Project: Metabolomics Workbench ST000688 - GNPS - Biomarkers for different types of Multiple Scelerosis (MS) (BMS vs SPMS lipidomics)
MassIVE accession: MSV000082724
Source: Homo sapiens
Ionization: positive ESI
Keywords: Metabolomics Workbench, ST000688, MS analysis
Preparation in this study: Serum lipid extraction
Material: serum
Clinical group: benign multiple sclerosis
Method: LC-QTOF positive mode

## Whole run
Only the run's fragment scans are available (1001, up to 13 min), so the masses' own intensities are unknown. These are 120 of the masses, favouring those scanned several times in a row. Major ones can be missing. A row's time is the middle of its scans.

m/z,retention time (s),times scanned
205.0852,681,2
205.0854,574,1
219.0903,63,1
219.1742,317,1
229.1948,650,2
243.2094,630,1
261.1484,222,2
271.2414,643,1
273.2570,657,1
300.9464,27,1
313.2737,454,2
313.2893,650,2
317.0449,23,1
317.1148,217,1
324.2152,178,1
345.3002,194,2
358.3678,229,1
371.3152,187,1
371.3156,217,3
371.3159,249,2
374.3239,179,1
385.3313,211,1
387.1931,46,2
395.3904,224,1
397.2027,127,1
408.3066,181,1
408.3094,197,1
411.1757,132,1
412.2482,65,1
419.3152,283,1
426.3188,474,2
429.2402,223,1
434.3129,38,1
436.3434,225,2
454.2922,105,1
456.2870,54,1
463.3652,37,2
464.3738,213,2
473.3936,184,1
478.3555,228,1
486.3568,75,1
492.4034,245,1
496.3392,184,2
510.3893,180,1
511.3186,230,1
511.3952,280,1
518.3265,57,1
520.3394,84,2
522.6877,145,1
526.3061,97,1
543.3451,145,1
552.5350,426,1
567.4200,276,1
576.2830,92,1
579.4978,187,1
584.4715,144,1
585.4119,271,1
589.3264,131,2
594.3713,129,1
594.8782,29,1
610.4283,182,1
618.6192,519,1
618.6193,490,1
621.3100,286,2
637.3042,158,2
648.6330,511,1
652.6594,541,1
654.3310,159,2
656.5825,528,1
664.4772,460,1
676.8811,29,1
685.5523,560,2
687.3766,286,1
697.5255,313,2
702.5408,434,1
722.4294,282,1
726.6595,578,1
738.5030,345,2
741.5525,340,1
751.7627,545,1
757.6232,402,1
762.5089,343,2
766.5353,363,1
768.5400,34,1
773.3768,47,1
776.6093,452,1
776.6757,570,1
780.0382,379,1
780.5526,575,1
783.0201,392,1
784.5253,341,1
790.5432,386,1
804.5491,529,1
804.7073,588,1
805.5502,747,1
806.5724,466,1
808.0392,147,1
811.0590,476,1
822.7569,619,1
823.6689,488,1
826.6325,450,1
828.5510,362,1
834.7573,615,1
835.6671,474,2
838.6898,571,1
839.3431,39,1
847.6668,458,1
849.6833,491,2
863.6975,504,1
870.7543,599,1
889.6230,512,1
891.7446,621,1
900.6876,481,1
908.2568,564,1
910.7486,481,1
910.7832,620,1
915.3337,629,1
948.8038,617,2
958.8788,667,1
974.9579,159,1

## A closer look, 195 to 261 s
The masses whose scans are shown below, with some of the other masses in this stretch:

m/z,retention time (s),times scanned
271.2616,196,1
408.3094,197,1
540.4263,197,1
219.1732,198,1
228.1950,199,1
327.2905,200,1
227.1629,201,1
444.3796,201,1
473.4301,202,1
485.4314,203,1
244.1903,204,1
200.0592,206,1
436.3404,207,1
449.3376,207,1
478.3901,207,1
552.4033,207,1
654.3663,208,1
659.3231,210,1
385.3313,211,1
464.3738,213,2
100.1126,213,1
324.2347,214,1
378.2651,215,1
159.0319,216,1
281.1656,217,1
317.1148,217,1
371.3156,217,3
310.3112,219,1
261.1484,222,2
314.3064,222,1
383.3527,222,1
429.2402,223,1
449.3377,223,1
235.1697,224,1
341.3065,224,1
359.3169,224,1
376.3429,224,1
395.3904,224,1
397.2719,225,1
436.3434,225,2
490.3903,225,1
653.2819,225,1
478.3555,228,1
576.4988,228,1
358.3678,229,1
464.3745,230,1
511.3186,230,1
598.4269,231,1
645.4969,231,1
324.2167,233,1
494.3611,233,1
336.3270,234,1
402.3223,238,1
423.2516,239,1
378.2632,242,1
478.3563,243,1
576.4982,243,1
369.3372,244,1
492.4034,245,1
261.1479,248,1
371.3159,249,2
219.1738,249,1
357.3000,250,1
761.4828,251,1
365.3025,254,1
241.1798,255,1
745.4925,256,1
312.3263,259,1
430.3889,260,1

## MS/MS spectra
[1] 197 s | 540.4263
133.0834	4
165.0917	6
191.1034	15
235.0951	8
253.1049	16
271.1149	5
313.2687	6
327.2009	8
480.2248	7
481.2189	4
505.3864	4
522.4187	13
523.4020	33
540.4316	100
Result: Mass differences fit H2O + NH3 to 505.3864. Formula: undetermined. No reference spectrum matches.

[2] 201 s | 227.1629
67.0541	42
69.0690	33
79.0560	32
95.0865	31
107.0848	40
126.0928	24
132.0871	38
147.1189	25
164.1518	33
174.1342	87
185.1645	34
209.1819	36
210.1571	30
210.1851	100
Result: Tentative composition C13H23O3+. This spectrum alone may not be enough to confirm it.

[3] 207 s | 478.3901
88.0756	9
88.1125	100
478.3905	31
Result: Tentative composition C29H52NO4+. (p = 0.82). Likely class: Steroids and steroid derivatives. This scan alone may not settle the call.
Peaks:
  88.0756 = C4H10NO+
  88.1125 = C5H14N+
  478.3905 = C29H52NO4+ precursor

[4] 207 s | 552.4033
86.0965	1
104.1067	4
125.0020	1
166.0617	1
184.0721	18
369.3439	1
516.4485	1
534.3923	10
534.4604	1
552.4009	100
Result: Fragments are those of a lysophosphatidylcholine. Mass fits LPC 20:0, C28H58NO7P, as [M+H]+.
Peaks:
  86.0965 = C5H12N+
  104.1067 = C5H14NO+
  184.0721 = C5H15NO4P+
  534.3923 = C28H57NO6P+ (loss of H2O)
  552.4009 = C28H59NO7P+ precursor

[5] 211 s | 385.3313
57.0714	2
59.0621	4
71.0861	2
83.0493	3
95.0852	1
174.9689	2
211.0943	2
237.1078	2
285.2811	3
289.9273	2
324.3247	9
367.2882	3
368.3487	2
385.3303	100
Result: Tentative composition C23H45O4+. Another ion of the same compound would help confirm this.

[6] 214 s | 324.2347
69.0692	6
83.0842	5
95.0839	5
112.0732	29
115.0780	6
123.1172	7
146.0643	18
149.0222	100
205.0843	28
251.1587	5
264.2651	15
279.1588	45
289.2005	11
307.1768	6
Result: Low-mass fragments fit 123.1172 C9H15+, 69.0692 C5H9+. Formula: undetermined. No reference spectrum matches.

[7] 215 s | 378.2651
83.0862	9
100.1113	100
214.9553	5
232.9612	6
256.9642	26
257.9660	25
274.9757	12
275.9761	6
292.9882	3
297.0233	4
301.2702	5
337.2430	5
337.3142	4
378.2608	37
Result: Ion C22H36NO4+, likely [M+H]+ of C22H35NO4; structure open. (p = 0.84). Likely class: Benzene and substituted derivatives.
Peaks:
  83.0862 = C6H11+
  100.1113 = C6H14N+
  378.2608 = C22H36NO4+ precursor

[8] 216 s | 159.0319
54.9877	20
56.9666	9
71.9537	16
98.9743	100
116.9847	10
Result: Reads as inorganic or metal-containing ion. (p = 0.80)

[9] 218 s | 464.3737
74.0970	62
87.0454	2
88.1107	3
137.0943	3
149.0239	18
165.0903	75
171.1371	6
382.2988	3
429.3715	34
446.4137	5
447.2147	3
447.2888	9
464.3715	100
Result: Tentative composition C28H50NO4+. (p = 0.75). Likely class: Steroids and steroid derivatives. This scan alone may not settle the call.
Peaks:
  74.0970 = C4H12N+
  137.0943 = C9H13O+
  149.0239 = C8H5O3+
  165.0903 = C10H13O2+
  171.1371 = C10H19O2+
  464.3715 = C28H50NO4+ precursor

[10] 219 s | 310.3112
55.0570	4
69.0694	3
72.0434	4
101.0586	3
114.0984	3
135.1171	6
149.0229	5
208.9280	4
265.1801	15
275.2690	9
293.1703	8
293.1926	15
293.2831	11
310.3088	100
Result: Composition C20H40NO+; not identified further. This scan alone may not settle the call.

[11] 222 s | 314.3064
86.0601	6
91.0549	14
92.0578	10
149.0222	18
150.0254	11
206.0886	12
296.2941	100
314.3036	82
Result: Ion C19H40NO2+, likely [M+H]+ of C19H39NO2; structure open. This scan alone may not settle the call. (p = 0.88).
Peaks:
  86.0601 = C4H8NO+
  91.0549 = C7H7+
  296.2941 = C19H38NO+ (loss of H2O)
  314.3036 = C19H40NO2+ precursor
Candidates for C19H39NO2 [M+H]+, with the chance of each:
  3-hydroxytetradecanoyl amylamine, CCCCCCCCCCCC(O)CC(=O)NCCCCC (7%)
  Heptadecanoyl Ethanolamide, CCCCCCCCCCCCCCCCC(=O)NCCO (3%)
  something else (90%)

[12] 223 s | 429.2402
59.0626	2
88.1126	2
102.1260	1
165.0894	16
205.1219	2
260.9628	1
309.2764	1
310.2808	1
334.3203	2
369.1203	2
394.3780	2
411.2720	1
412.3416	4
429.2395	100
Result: Low-mass fragments fit 102.1260 C6H16N+, 88.1126 C5H14N+. Formula: undetermined. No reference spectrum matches.

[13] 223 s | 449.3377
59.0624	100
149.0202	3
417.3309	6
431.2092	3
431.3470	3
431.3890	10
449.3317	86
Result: Tentative composition C26H45N2O4+. This scan alone may not settle the call.

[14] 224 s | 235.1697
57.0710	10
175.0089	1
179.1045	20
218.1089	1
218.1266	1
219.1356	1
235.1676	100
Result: [M+H]+ of C15H22O2; best candidate, uncertain: 3,5-Ditert-butyl-4-hydroxybenzaldehyde, CC(C)(C)c1cc(C=O)cc(C(C)(C)C)c1O. (p = 0.68).
Peaks:
  57.0710 = C4H9+
  179.1045 = C11H15O2+ (loss of C4H8)
  219.1356 = C14H19O2+ (loss of CH4)
  235.1676 = C15H23O2+ precursor
Candidates for C15H22O2 [M+H]+, with the chance of each:
  3,5-Ditert-butyl-4-hydroxybenzaldehyde, CC(C)(C)c1cc(C=O)cc(C(C)(C)C)c1O (68%)
  3,5-Di-tert-butylsalicylaldehyde, CC(C)(C)c1cc(C=O)c(O)c(C(C)(C)C)c1 (19%)
  3,5-Di-tert-butylbenzoic acid, CC(C)(C)c1cc(C(=O)O)cc(C(C)(C)C)c1 (3%)
  something else (10%)

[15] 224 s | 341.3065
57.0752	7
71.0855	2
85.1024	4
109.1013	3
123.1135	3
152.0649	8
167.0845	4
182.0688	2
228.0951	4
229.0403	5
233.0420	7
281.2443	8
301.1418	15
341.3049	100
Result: Tentative composition C21H41O3+.

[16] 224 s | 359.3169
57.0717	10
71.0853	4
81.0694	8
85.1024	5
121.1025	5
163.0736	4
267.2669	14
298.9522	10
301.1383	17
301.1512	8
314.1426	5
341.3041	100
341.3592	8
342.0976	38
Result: Likely the lipid MG 18:0 (C21H42O4, [M+H]+). This scan alone may not settle the call. (p = 0.70).
Peaks:
  81.0694 = C6H9+
  85.1024 = C6H13+
  267.2669 = C18H35O+ (loss of C3H8O3)
  341.3041 = C21H41O3+ (loss of H2O)

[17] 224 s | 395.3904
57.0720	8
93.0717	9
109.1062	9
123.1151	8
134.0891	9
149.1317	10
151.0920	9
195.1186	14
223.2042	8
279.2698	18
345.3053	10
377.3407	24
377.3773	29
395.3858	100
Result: Composition C26H51O2+; not identified further. This scan alone may not settle the call.

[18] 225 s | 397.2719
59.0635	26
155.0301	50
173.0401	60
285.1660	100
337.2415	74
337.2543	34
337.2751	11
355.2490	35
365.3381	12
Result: Appears at about the same time as scan 16, and together they fit one molecule, C21H42O4, as [M+H]+ there and [M+K]+ here. That would make the ion C21H42KO4+.

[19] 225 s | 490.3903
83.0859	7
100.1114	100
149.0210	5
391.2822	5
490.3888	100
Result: Ion C30H52NO4+, likely [M+H]+ of C30H51NO4; structure open. (p = 0.87).
Peaks:
  83.0859 = C6H11+
  100.1114 = C6H14N+
  391.2822 = C24H39O4+ (loss of C6H13N)
  490.3888 = C30H52NO4+ precursor

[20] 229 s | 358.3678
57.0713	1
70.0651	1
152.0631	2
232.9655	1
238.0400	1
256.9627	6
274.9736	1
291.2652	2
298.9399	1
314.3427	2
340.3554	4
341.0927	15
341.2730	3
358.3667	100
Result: Tentative composition C22H48NO2+. This spectrum alone may not be enough to confirm it.

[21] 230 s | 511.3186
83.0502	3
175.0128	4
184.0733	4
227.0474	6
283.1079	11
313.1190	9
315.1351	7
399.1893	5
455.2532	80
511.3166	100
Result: Tentative composition C30H48KO4+. Another ion of the same compound would help confirm this. (p = 0.80).
Peaks:
  283.1079 = C16H20KO2+
  313.1190 = C17H22KO3+
  315.1351 = C17H24KO3+
  399.1893 = C22H32KO4+
  455.2532 = C26H40KO4+ (loss of C4H8)
  511.3166 = C30H48KO4+ precursor

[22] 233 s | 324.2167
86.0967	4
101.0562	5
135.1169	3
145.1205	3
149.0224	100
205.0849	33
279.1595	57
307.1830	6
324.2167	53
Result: Tentative composition C18H30NO4+. This spectrum alone may not be enough to confirm it. (p = 0.60).
Peaks:
  149.0224 = C8H5O3+
  279.1595 = C16H23O4+ (loss of C2H7N)
  324.2167 = C18H30NO4+ precursor
Candidates for C18H26O4 [M+NH4]+, with the chance of each:
  Dipentyl phthalate, CCCCCOC(=O)c1ccccc1C(=O)OCCCCC (21%)
  something else (79%)

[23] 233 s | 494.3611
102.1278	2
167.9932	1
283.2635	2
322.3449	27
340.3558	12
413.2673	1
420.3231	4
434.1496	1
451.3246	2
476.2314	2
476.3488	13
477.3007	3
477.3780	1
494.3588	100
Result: Likely the lipid LPE O-20:1 (C25H52NO6P, [M+H]+). (p = 0.88).
Peaks:
  102.1278 = C6H16N+
  283.2635 = C18H35O2+
  322.3449 = C22H44N+
  340.3558 = C22H46NO+
  420.3231 = C22H47NO4P+ (loss of C3H6O2)
  476.3488 = C25H51NO5P+ (loss of H2O)
  494.3588 = C25H53NO6P+ precursor

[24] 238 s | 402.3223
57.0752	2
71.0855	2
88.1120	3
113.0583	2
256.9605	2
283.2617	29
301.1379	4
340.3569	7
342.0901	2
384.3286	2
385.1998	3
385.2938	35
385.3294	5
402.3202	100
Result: Tentative composition C22H44NO5+. (p = 0.69).
Peaks:
  71.0855 = C5H11+
  88.1120 = C5H14N+
  113.0583 = C6H9O2+
  283.2617 = C18H35O2+
  385.2938 = C22H41O5+ (loss of NH3)
  402.3202 = C22H44NO5+ precursor

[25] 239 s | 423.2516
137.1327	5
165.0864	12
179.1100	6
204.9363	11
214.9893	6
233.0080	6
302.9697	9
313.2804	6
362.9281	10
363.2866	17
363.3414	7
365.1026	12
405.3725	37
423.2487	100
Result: Low-mass fragments fit 137.1327 C10H17+. Formula: undetermined. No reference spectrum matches.

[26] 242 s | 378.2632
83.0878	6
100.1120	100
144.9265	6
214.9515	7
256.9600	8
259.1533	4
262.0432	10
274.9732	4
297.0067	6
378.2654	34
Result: Ion C22H36NO4+, likely [M+H]+ of C22H35NO4; structure open. (p = 0.83). Likely class: Benzene and substituted derivatives.
Peaks:
  100.1120 = C6H14N+
  378.2654 = C22H36NO4+ precursor

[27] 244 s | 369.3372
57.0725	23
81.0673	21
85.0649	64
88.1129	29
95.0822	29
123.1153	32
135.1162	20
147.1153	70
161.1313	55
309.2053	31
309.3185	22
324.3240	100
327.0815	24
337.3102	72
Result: Tentative composition C23H45O3+.

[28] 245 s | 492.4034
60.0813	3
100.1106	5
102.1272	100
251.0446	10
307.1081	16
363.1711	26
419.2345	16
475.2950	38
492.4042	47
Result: Tentative composition C28H55NNaO4+. Another ion of the same compound would help confirm this.

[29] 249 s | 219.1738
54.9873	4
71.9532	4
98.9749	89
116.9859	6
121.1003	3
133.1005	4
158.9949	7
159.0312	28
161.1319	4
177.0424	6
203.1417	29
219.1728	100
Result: Composition C15H23O+; not identified further. This scan alone may not settle the call.

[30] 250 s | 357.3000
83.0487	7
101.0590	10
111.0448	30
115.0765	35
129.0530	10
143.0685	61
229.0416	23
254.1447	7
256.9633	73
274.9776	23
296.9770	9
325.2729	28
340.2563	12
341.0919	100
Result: Mass differences fit CH4O to 325.2729. Low-mass fragments fit 111.0448 C6H7O2+. Formula: undetermined. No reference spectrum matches.

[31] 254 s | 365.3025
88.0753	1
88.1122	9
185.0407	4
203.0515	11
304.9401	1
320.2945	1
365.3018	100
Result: Low-mass fragments fit 88.1122 C5H14N+, 88.0753 C4H10NO+. Formula: undetermined. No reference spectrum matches.

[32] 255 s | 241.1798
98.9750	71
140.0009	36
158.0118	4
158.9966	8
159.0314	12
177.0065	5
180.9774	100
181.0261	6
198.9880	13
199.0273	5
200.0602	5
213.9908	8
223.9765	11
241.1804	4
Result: Tentative composition C14H25O3+. Another ion of the same compound would help confirm this. Much of the strong signal is not assigned to this ion.

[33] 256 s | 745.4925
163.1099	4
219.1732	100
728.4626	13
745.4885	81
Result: [M+NH4]+ of C44H61N3O6; best candidate, uncertain: CC(C)(C)c1cc(Cn2c(=O)n(Cc3cc(C(C)(C)C)c(O)c(C(C)(C)C)c3)c(=O)n(Cc3cc(C(C)(C)C)c(O)c(C(C)(C)C)c3)c2=O)ccc1O. (p = 0.67). Likely class: Benzene and substituted derivatives.
Peaks:
  219.1732 = C15H23O+
  728.4626 = C44H62N3O6+ (loss of NH3)
  745.4885 = C44H65N4O6+ precursor
Candidates for C44H61N3O6 [M+NH4]+, with the chance of each:
  CC(C)(C)c1cc(Cn2c(=O)n(Cc3cc(C(C)(C)C)c(O)c(C(C)(C)C)c3)c(=O)n(Cc3cc(C(C)(C)C)c(O)c(C(C)(C)C)c3)c2=O)ccc1O (67%)
  something else (33%)

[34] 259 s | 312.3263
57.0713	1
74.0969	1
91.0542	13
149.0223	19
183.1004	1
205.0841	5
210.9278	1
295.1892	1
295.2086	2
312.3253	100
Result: Low-mass fragments fit 91.0542 C7H7+, 74.0969 C4H12N+. Often a marker: 91.0542 (benzyl or tropylium); isomers are possible. Formula: undetermined. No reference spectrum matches.

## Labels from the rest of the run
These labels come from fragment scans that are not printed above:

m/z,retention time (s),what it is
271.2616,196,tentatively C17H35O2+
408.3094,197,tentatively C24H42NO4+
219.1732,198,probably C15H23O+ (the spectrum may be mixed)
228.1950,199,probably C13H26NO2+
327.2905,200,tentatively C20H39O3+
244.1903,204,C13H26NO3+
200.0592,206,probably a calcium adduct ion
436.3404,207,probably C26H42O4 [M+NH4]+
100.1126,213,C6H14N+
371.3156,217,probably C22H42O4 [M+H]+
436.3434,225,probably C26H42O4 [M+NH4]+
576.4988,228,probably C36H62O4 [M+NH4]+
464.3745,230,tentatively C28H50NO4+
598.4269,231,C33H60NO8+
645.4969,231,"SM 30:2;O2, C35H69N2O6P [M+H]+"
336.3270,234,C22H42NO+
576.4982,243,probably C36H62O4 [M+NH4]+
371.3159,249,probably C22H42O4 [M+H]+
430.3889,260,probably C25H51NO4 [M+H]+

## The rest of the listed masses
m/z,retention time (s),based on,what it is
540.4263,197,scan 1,unassigned
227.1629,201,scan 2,tentatively C13H23O3+
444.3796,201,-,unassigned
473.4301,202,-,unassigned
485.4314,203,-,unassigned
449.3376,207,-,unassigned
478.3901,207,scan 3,tentatively C29H52NO4+
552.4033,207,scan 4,"LPC 20:0, C28H58NO7P [M+H]+"
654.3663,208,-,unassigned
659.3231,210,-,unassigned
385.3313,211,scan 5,tentatively C23H45O4+
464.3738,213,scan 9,tentatively C28H50NO4+
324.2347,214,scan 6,unassigned
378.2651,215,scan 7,probably C22H35NO4 [M+H]+
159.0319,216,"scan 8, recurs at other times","probably an inorganic or metal-containing ion (perhaps background, or a peak's tail)"
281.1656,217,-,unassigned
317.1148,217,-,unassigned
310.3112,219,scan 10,probably C20H40NO+
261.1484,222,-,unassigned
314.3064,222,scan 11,probably C19H39NO2 [M+H]+
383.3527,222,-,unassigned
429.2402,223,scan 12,unassigned
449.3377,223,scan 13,tentatively C26H45N2O4+
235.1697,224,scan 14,"tentatively 3,5-Ditert-butyl-4-hydroxybenzaldehyde, C15H22O2 [M+H]+, usually a lab contaminant"
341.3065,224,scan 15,tentatively C21H41O3+
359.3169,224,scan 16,"likely MG 18:0, C21H42O4 [M+H]+"
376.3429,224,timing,probably [M+NH4]+ of the molecule that gives 359.3169 (likely MG 18:0)
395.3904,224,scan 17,probably C26H51O2+
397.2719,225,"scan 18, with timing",probably [M+K]+ of the molecule that gives 359.3169 (likely MG 18:0)
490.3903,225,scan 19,probably C30H51NO4 [M+H]+
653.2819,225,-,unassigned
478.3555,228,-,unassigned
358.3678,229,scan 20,tentatively C22H48NO2+
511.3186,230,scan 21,tentatively C30H48KO4+
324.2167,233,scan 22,tentatively C18H30NO4+
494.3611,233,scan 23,"likely LPE O-20:1, C25H52NO6P [M+H]+"
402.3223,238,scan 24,tentatively C22H44NO5+
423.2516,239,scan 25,unassigned
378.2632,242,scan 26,probably C22H35NO4 [M+H]+
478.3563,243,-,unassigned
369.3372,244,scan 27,tentatively C23H45O3+
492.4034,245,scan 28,tentatively C28H55NNaO4+
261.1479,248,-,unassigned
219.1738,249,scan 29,probably C15H23O+
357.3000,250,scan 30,unassigned
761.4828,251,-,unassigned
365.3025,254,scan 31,unassigned
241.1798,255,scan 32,tentatively C14H25O3+ (the spectrum may be mixed)
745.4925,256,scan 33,"tentatively CC(C)(C)c1cc(Cn2c(=O)n(Cc3cc(C(C)(C)C)c(O)c(C(C)(C)C)c3)c(=O)n(Cc3cc(C(C)(C)C)c(O)c(C(C)(C)C)c3)c2=O)ccc1O, C44H61N3O6 [M+NH4]+, usually a lab contaminant"
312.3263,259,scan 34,unassigned

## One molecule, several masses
- At 224 s, 3 masses probably come from one molecule, likely MG 18:0 (C21H42O4): 359.3169 [M+H]+, 376.3429 [M+NH4]+ and 397.2719 [M+K]+.